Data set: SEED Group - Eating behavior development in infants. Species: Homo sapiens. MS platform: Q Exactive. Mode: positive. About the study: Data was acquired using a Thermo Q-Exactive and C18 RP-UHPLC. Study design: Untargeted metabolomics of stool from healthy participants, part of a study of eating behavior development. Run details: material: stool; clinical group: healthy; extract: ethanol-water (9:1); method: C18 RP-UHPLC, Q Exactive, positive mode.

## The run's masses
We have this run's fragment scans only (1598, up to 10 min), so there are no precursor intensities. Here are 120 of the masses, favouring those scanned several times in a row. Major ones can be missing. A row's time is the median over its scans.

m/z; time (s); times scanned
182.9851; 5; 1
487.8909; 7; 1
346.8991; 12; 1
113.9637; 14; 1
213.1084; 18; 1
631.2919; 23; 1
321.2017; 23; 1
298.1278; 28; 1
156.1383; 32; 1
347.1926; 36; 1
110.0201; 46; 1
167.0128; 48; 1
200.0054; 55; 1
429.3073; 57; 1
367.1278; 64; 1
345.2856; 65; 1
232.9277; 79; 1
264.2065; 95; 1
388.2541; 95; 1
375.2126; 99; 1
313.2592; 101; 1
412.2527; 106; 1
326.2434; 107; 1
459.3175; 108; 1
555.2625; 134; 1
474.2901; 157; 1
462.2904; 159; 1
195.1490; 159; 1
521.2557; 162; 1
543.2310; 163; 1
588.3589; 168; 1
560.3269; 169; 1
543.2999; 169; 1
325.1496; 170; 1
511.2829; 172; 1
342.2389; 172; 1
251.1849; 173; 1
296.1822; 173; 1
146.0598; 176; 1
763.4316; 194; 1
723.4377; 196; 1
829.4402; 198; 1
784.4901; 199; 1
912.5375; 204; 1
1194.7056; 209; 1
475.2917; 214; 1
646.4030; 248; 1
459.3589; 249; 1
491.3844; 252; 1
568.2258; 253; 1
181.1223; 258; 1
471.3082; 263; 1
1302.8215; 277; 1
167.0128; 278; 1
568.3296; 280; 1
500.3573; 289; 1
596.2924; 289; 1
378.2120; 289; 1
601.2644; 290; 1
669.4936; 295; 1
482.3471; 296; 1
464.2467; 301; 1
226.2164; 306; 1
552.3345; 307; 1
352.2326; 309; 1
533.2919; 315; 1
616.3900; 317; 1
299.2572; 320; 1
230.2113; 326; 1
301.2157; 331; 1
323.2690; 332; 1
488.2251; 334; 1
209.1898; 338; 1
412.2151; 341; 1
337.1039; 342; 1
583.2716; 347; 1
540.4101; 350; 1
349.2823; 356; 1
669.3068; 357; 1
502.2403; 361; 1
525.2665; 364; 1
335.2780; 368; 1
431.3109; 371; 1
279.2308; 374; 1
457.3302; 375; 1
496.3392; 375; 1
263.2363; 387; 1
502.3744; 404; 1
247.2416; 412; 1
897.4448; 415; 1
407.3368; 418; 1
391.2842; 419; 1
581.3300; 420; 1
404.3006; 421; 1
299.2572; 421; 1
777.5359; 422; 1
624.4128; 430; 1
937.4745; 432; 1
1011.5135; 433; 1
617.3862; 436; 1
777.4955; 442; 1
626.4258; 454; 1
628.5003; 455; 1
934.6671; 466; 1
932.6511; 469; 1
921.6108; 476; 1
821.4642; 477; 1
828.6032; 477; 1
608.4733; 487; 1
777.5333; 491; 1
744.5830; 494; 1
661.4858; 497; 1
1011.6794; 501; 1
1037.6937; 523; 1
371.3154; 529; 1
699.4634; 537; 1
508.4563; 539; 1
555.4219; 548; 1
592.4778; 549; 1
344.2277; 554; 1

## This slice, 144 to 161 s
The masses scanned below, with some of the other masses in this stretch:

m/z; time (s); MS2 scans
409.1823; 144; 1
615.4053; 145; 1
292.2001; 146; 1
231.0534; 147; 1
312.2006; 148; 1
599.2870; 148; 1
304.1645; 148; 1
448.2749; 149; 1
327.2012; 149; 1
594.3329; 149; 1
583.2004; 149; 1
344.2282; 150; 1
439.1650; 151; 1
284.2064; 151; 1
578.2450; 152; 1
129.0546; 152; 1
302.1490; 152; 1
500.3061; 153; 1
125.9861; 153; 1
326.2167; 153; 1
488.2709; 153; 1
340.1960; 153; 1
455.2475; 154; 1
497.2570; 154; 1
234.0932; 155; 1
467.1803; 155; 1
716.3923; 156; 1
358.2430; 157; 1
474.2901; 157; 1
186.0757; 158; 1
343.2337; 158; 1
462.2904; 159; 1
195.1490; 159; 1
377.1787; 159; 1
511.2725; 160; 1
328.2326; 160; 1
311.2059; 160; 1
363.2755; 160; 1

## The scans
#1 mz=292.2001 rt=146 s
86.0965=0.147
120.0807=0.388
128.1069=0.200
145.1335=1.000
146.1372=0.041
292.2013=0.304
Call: Fragments with one fitting formula: 145.1335 C7H17N2O+, 128.1069 C7H14NO+, 120.0807 C8H10N+, 86.0965 C5H12N+. No confident formula. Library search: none.

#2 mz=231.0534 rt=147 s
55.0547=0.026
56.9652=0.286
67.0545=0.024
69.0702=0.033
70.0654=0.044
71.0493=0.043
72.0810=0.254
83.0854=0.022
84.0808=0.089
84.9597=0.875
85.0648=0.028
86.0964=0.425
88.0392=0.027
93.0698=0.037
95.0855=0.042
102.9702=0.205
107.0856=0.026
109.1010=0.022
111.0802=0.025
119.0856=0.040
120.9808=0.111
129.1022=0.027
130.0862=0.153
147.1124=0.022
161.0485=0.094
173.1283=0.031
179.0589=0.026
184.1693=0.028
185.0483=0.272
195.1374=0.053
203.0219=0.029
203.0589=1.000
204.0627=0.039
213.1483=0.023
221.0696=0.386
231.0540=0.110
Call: Probably not a sample metabolite as such: calcium adduct ion, CaC9H14NO2Na+.

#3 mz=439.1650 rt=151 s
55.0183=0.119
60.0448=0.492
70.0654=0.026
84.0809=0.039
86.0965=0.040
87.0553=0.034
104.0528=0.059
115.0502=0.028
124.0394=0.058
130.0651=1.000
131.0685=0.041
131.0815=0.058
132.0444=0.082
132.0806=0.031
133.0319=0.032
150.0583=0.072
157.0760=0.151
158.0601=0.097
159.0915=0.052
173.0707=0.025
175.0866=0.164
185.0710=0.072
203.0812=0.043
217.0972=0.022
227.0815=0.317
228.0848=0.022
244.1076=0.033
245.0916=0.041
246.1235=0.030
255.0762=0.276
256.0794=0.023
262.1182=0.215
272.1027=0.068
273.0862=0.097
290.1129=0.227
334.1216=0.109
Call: Ion C19H27N4O6S+, likely [M+H]+ of C19H26N4O6S; structure open.
Structure candidates for C19H26N4O6S [M+H]+, most likely first: 12% CSCCC(NC(=O)C(CC1(O)C=Nc2ccccc21)NC(=O)C(N)CO)C(=O)O (in silico); 88% not listed
Peak formulas, by exact mass: 55.0183: C3H3O+; 60.0448: C2H6NO+; 104.0528: C4H10NS+; 124.0394: C6H6NO2+; 130.0651: C9H8N+; 131.0815: C5H11N2O2+; 132.0444: C8H6NO+; 150.0583: C5H12NO2S+; 157.0760: C10H9N2+; 158.0601: C10H8NO+; 159.0915: C10H11N2+; 175.0866: C10H11N2O+; 203.0812: C11H11N2O2+; 262.1182: C13H16N3O3+ (loss of C6H11NO3S); 272.1027: C14H14N3O3+ (loss of C5H13NO3S); 290.1129: C14H16N3O4+ (loss of C5H11NO2S); 334.1216: C16H20N3O3S+ (loss of C3H7NO3)

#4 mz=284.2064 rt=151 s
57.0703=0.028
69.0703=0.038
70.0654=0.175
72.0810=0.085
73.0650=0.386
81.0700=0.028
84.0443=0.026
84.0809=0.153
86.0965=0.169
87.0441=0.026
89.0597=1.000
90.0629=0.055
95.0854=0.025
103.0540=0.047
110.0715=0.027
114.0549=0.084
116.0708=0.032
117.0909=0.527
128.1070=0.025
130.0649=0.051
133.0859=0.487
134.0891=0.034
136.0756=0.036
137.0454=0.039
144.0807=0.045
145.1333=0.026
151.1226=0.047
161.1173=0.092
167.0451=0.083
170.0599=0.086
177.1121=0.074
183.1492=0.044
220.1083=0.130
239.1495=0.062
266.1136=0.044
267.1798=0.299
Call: Tentatively 3,6,9,12,15-Pentaoxaheptadecan-1-ol, CCOCCOCCOCCOCCOCCO (C12H26O6, [M+NH4]+).
Structure candidates for C12H26O6 [M+NH4]+, most likely first: 59% 3,6,9,12,15-Pentaoxaheptadecan-1-ol, CCOCCOCCOCCOCCOCCO; 41% not listed
Peak formulas, by exact mass: 73.0650: C4H9O+; 89.0597: C4H9O2+; 103.0540: C8H7+; 117.0909: C6H13O2+; 239.1495: C10H23O6+ (loss of C2H7N); 267.1798: C12H27O6+ (loss of NH3)

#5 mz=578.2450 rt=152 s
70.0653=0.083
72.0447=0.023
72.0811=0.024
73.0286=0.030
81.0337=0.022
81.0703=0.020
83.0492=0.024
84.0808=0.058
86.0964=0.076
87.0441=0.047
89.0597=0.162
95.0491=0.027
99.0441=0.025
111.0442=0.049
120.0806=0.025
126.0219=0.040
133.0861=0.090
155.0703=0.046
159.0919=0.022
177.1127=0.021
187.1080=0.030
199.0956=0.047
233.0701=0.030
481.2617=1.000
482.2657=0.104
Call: Ion formula probably C20H45NNaO14S+. This ion alone may not settle the call.
Peak formulas, by exact mass: 70.0653: C4H8N+; 84.0808: C5H10N+; 86.0964: C5H12N+; 87.0441: C4H7O2+; 89.0597: C4H9O2+; 111.0442: C6H7O2+; 126.0219: C2H8NO3S+; 155.0703: C8H11O3+; 199.0956: C10H15O4+; 481.2617: C20H42NaO11+ (loss of H3NO3S)

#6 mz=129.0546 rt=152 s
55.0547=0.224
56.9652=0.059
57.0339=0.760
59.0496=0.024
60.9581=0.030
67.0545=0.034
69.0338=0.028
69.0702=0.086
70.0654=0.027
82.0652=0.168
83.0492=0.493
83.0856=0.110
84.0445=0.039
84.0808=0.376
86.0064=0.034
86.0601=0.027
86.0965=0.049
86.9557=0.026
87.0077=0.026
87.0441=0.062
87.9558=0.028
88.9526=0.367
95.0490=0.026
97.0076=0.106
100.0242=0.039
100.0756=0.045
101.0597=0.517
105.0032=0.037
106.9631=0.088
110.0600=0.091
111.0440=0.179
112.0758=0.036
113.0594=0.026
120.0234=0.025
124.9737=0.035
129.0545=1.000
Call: Precursor loses H2O to 111.0440, CO to 101.0597, CH2O2 to 83.0492, C2H2O3 to 55.0547. Fragments with one fitting formula: 111.0440 C6H7O2+, 101.0597 C5H9O2+, 87.0441 C4H7O2+, 84.0445 C4H6NO+, 83.0492 C5H7O+, 69.0702 C5H9+, 57.0339 C3H5O+, 55.0547 C4H7+. No confident formula. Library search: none.

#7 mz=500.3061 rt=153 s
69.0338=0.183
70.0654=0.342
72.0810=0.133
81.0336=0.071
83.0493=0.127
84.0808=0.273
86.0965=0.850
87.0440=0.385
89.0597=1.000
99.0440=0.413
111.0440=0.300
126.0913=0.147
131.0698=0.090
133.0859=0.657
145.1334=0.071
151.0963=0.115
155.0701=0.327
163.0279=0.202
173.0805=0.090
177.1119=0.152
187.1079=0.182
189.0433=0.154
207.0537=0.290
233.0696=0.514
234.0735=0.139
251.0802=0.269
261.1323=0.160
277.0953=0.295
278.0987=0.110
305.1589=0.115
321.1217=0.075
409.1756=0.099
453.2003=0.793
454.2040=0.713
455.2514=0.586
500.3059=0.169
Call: Ion formula probably C23H42N5O7+. A better scan would help confirm this.
Peak formulas, by exact mass: 69.0338: C4H5O+; 70.0654: C4H8N+; 72.0810: C4H10N+; 81.0336: C5H5O+; 83.0493: C5H7O+; 84.0808: C5H10N+; 86.0965: C5H12N+; 87.0440: C4H7O2+; 89.0597: C4H9O2+; 99.0440: C5H7O2+; 111.0440: C6H7O2+; 126.0913: C7H12NO+; 131.0698: C6H11O3+; 145.1334: C7H17N2O+; 151.0963: C6H15O4+; 155.0701: C8H11O3+; 173.0805: C8H13O4+; 177.1119: C8H17O4+; 187.1079: C8H15N2O3+; 233.0696: C13H7N5+•; 261.1323: C12H21O6+; 305.1589: C14H25O7+ (loss of C9H17N5); 455.2514: C21H35N4O7+ (loss of C2H7N); 500.3059: C23H42N5O7+ precursor

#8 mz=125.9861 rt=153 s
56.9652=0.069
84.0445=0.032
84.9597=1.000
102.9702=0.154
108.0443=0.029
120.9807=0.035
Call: Probably not a sample metabolite as such: calcium adduct ion, CaC3H4NO2+.

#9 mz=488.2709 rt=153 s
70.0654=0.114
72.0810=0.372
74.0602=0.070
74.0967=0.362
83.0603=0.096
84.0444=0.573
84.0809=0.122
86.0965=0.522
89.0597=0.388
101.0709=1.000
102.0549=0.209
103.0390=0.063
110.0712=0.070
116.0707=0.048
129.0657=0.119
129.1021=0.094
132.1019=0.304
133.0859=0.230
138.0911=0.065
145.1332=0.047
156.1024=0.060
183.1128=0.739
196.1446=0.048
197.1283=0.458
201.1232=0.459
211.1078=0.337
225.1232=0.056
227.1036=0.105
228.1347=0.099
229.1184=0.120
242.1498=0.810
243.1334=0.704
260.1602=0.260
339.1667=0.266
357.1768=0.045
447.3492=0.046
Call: Ion C21H38N5O8+, likely [M+H]+ of C21H37N5O8; structure open.
Peak formulas, by exact mass: 70.0654: C4H8N+; 72.0810: C4H10N+; 74.0602: C3H8NO+; 74.0967: C4H12N+; 83.0603: C4H7N2+; 84.0444: C4H6NO+; 84.0809: C5H10N+; 86.0965: C5H12N+; 89.0597: C4H9O2+; 101.0709: C4H9N2O+; 102.0549: C4H8NO2+; 103.0390: C4H7O3+; 110.0712: C5H8N3+; 116.0707: C5H10NO2+; 129.0657: C5H9N2O2+; 129.1021: C6H13N2O+; 132.1019: C6H14NO2+; 138.0911: C8H12NO+; 145.1332: C7H17N2O+; 156.1024: C8H14NO2+; 183.1128: C9H15N2O2+; 196.1446: C10H18N3O+; 197.1283: C10H17N2O2+; 201.1232: C9H17N2O3+; 211.1078: C10H15N2O3+; 225.1232: C11H17N2O3+; 227.1036: C10H15N2O4+; 228.1347: C10H18N3O3+; 229.1184: C10H17N2O4+; 242.1498: C11H20N3O3+; 243.1334: C11H19N2O4+; 260.1602: C11H22N3O4+; 339.1667: C15H23N4O5+ (loss of C6H15NO3); 357.1768: C15H25N4O6+ (loss of C6H13NO2)

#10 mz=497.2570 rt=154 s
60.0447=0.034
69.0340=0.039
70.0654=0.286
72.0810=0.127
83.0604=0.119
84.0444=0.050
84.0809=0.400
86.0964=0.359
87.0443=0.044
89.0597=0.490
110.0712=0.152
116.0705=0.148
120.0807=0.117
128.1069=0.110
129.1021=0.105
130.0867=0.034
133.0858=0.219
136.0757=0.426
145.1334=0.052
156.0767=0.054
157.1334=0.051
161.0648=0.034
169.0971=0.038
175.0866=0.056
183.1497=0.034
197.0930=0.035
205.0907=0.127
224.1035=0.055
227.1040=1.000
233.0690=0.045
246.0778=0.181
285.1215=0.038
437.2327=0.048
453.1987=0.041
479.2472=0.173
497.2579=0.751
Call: Precursor loses H2O to 479.2472. Fragments with one fitting formula: 156.0767 C6H10N3O2+, 136.0757 C8H10NO+, 128.1069 C7H14NO+, 120.0807 C8H10N+, 116.0705 C5H10NO2+, 110.0712 C5H8N3+, 89.0597 C4H9O2+, 86.0964 C5H12N+, 84.0809 C5H10N+, 83.0604 C4H7N2+, 72.0810 C4H10N+, 70.0654 C4H8N+. Ranked ion formulas (unconfirmed): C21H38N4NaO8+ 0.08. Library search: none.

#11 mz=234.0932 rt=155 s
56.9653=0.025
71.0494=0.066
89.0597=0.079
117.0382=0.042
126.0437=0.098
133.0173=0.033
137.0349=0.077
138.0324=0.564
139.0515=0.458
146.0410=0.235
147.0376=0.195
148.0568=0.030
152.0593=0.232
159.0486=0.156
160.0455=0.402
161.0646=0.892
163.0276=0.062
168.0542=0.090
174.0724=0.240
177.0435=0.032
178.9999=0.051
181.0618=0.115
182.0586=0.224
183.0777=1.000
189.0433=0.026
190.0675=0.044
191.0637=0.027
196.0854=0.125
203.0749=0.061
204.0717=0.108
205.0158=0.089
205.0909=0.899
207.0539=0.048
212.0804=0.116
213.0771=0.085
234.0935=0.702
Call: Precursor loses C2H4O2 to 174.0724. Fragments with one fitting formula: 89.0597 C4H9O2+, 71.0494 C4H7O+. No confident formula. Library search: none.

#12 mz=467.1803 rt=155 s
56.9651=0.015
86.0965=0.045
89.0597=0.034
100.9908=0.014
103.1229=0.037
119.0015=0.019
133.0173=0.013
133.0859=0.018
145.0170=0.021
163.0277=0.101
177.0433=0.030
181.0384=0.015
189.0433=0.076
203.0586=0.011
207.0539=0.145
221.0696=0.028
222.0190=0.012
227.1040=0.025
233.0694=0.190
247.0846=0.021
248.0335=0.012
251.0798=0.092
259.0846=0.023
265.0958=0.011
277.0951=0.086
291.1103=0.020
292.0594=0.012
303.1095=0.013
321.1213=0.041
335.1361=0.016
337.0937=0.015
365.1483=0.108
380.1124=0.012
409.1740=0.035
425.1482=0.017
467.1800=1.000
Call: Precursor loses C6H10O4 to 321.1213. Fragments with one fitting formula: 103.1229 C5H15N2+, 89.0597 C4H9O2+, 86.0965 C5H12N+. No confident formula. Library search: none.

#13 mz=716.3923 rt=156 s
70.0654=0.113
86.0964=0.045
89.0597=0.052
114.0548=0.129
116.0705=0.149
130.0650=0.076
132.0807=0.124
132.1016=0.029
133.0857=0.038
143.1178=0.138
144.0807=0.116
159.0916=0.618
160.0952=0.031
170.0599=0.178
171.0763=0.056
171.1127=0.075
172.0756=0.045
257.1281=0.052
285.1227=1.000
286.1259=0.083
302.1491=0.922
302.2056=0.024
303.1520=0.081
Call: Fragments with one fitting formula: 171.0763 C7H11N2O3+, 159.0916 C10H11N2+, 144.0807 C10H10N+, 143.1178 C7H15N2O+, 132.0807 C9H10N+, 130.0650 C9H8N+, 116.0705 C5H10NO2+, 114.0548 C5H8NO2+, 89.0597 C4H9O2+, 70.0654 C4H8N+. Ranked ion formulas (unconfirmed): C29H58N5O15+ 0.21. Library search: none.

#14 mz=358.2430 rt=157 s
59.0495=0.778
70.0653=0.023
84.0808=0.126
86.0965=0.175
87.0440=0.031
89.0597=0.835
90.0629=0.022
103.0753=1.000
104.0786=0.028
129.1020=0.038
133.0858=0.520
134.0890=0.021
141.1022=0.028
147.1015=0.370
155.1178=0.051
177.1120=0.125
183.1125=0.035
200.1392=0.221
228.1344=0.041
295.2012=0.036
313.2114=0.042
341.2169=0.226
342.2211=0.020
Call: Likely COCCOCCOCCOCCOCCOCCOCCO (C15H32O8, [M+NH4]+). Class: Organooxygen compounds.
Structure candidates for C15H32O8 [M+NH4]+, most likely first: 78% COCCOCCOCCOCCOCCOCCOCCO; 22% not listed
Peak formulas, by exact mass: 59.0495: C3H7O+; 89.0597: C4H9O2+; 103.0753: C5H11O2+ (piece *CCOCCOC); 147.1015: C7H15O3+ (piece *CCOCCOCCOC); 177.1120: C8H17O4+; 341.2169: C15H33O8+ (loss of NH3)

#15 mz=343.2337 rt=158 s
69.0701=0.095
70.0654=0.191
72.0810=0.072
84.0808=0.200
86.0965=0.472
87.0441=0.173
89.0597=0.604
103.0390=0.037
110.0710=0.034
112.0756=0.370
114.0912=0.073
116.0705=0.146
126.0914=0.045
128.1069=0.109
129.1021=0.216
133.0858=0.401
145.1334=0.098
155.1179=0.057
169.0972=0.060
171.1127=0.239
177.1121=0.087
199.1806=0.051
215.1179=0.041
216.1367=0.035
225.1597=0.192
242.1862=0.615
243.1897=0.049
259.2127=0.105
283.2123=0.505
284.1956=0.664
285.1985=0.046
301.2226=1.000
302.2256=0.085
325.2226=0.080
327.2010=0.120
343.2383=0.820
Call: Precursor loses C2H2O to 301.2226, C2H4O2 to 283.2123. Ranked ion formulas (unconfirmed): C16H31N4O4+ 0.88. Top candidate: [M+H]+ of C16H30N4O4. Under C16H31N4O4+: assigned product ions: 327.2010 C15H27N4O4+, 325.2226 C16H29N4O3+, 301.2226 C14H29N4O3+, 284.1956 C14H26N3O3+, 283.2123 C14H27N4O2+, 259.2127 C12H27N4O2+, 242.1862 C12H24N3O2+, 225.1597 C12H21N2O2+, 215.1179 C13H15N2O+, 199.1806 C11H23N2O+, 171.1127 C8H15N2O2+, 169.0972 C8H13N2O2+, 155.1179 C8H15N2O+, 145.1334 C7H17N2O+, 129.1021 C6H13N2O+, 128.1069 C7H14NO+, 126.0914 C7H12NO+, 116.0705 C5H10NO2+, 114.0912 C6H12NO+, 112.0756 C6H10NO+, 87.0441 C4H7O2+, 86.0965 C5H12N+, 84.0808 C5H10N+, 72.0810 C4H10N+, 70.0654 C4H8N+, 69.0701 C5H9+. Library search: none.

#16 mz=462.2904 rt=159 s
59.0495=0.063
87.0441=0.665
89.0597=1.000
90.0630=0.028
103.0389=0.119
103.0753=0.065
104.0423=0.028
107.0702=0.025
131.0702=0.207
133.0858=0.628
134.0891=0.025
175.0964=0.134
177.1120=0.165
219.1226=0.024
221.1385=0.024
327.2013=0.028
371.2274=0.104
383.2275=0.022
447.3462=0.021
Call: Tentatively OCCOCCOCCOCCOCCOCCOCCOCCOCCOCO or a related isomer (C19H40O11, [M+NH4]+).
Peak formulas, by exact mass: 59.0495: C3H7O+; 87.0441: C4H7O2+; 89.0597: C4H9O2+; 103.0389: C4H7O3+; 103.0753: C5H11O2+; 131.0702: C6H11O3+; 175.0964: C8H15O4+; 177.1120: C8H17O4+; 371.2274: C16H35O9+ (loss of C3H9NO2)

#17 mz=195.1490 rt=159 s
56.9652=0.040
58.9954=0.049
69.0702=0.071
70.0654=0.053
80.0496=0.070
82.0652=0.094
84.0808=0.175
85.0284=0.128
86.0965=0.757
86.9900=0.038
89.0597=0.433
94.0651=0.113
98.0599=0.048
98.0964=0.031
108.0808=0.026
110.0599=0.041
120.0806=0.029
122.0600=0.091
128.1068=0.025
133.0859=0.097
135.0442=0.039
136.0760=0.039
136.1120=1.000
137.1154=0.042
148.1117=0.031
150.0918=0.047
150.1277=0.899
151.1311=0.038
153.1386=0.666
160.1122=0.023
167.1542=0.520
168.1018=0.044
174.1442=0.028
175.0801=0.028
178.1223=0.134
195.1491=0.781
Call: Ion formula probably C11H19N2O+.
Peak formulas, by exact mass: 69.0702: C5H9+ (loss of C6H10N2O); 70.0654: C4H8N+ (loss of C7H11NO); 80.0496: C5H6N+ (loss of C6H13NO); 82.0652: C5H8N+ (loss of C6H11NO); 84.0808: C5H10N+ (loss of C6H9NO); 86.0965: C5H12N+ (loss of C6H7NO); 94.0651: C6H8N+ (loss of C5H11NO); 98.0599: C5H8NO+ (loss of C6H11N); 110.0599: C6H8NO+ (loss of C5H11N); 122.0600: C7H8NO+ (loss of C4H11N); 136.1120: C9H14N+ (loss of C2H5NO); 150.0918: C9H12NO+ (loss of C2H7N); 150.1277: C10H16N+ (loss of CH3NO); 153.1386: C9H17N2+ (loss of C2H2O); 167.1542: C10H19N2+ (loss of CO); 178.1223: C11H16NO+ (loss of NH3); 195.1491: C11H19N2O+ precursor

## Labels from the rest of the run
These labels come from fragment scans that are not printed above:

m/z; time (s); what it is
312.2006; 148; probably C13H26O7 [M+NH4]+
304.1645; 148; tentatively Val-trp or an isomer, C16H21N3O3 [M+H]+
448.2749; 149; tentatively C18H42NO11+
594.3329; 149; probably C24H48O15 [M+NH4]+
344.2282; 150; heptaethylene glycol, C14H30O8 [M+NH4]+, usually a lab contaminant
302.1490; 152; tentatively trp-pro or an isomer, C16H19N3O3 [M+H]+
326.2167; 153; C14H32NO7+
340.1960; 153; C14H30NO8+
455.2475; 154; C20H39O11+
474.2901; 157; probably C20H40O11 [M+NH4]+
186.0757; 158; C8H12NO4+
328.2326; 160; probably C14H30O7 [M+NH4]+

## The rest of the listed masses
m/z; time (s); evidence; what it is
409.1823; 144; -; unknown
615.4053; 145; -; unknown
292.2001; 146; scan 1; unknown
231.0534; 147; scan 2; probably a calcium adduct ion
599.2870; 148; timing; probably [M+Na]+ of the molecule that gives 594.3329 (C24H48O15)
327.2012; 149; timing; probably [M+H]+ of the molecule that gives 344.2282 (heptaethylene glycol), usually a lab contaminant
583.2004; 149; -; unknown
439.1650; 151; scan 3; probably C19H26N4O6S [M+H]+
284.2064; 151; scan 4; tentatively 3,6,9,12,15-Pentaoxaheptadecan-1-ol, C12H26O6 [M+NH4]+, usually a lab contaminant
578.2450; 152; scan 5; tentatively C20H45NNaO14S+
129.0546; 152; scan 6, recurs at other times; unknown (perhaps background, or a peak's tail)
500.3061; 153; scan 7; tentatively C23H42N5O7+
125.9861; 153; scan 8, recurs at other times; probably a calcium adduct ion (perhaps background, or a peak's tail)
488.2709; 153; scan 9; probably C21H37N5O8 [M+H]+
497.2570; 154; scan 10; unknown
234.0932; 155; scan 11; unknown
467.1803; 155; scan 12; unknown
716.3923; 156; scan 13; unknown
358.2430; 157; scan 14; likely COCCOCCOCCOCCOCCOCCOCCO, C15H32O8 [M+NH4]+, usually a lab contaminant
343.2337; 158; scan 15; unknown
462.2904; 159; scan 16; tentatively OCCOCCOCCOCCOCCOCCOCCOCCOCCOCO or an isomer, C19H40O11 [M+NH4]+, usually a lab contaminant
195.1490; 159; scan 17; tentatively C11H19N2O+
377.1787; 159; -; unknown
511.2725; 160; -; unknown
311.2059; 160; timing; probably [M+H]+ of the molecule that gives 328.2326 (C14H30O7)
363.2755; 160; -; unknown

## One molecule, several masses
- At 149 s, 2 masses probably come from one molecule, C24H48O15: 594.3329 [M+NH4]+ and 599.2870 [M+Na]+.
- At 150 s, 2 masses probably come from one molecule, heptaethylene glycol (C14H30O8), usually a lab contaminant: 344.2282 [M+NH4]+ and 327.2012 [M+H]+.
- At 160 s, 2 masses probably come from one molecule, C14H30O7: 328.2326 [M+NH4]+ and 311.2059 [M+H]+.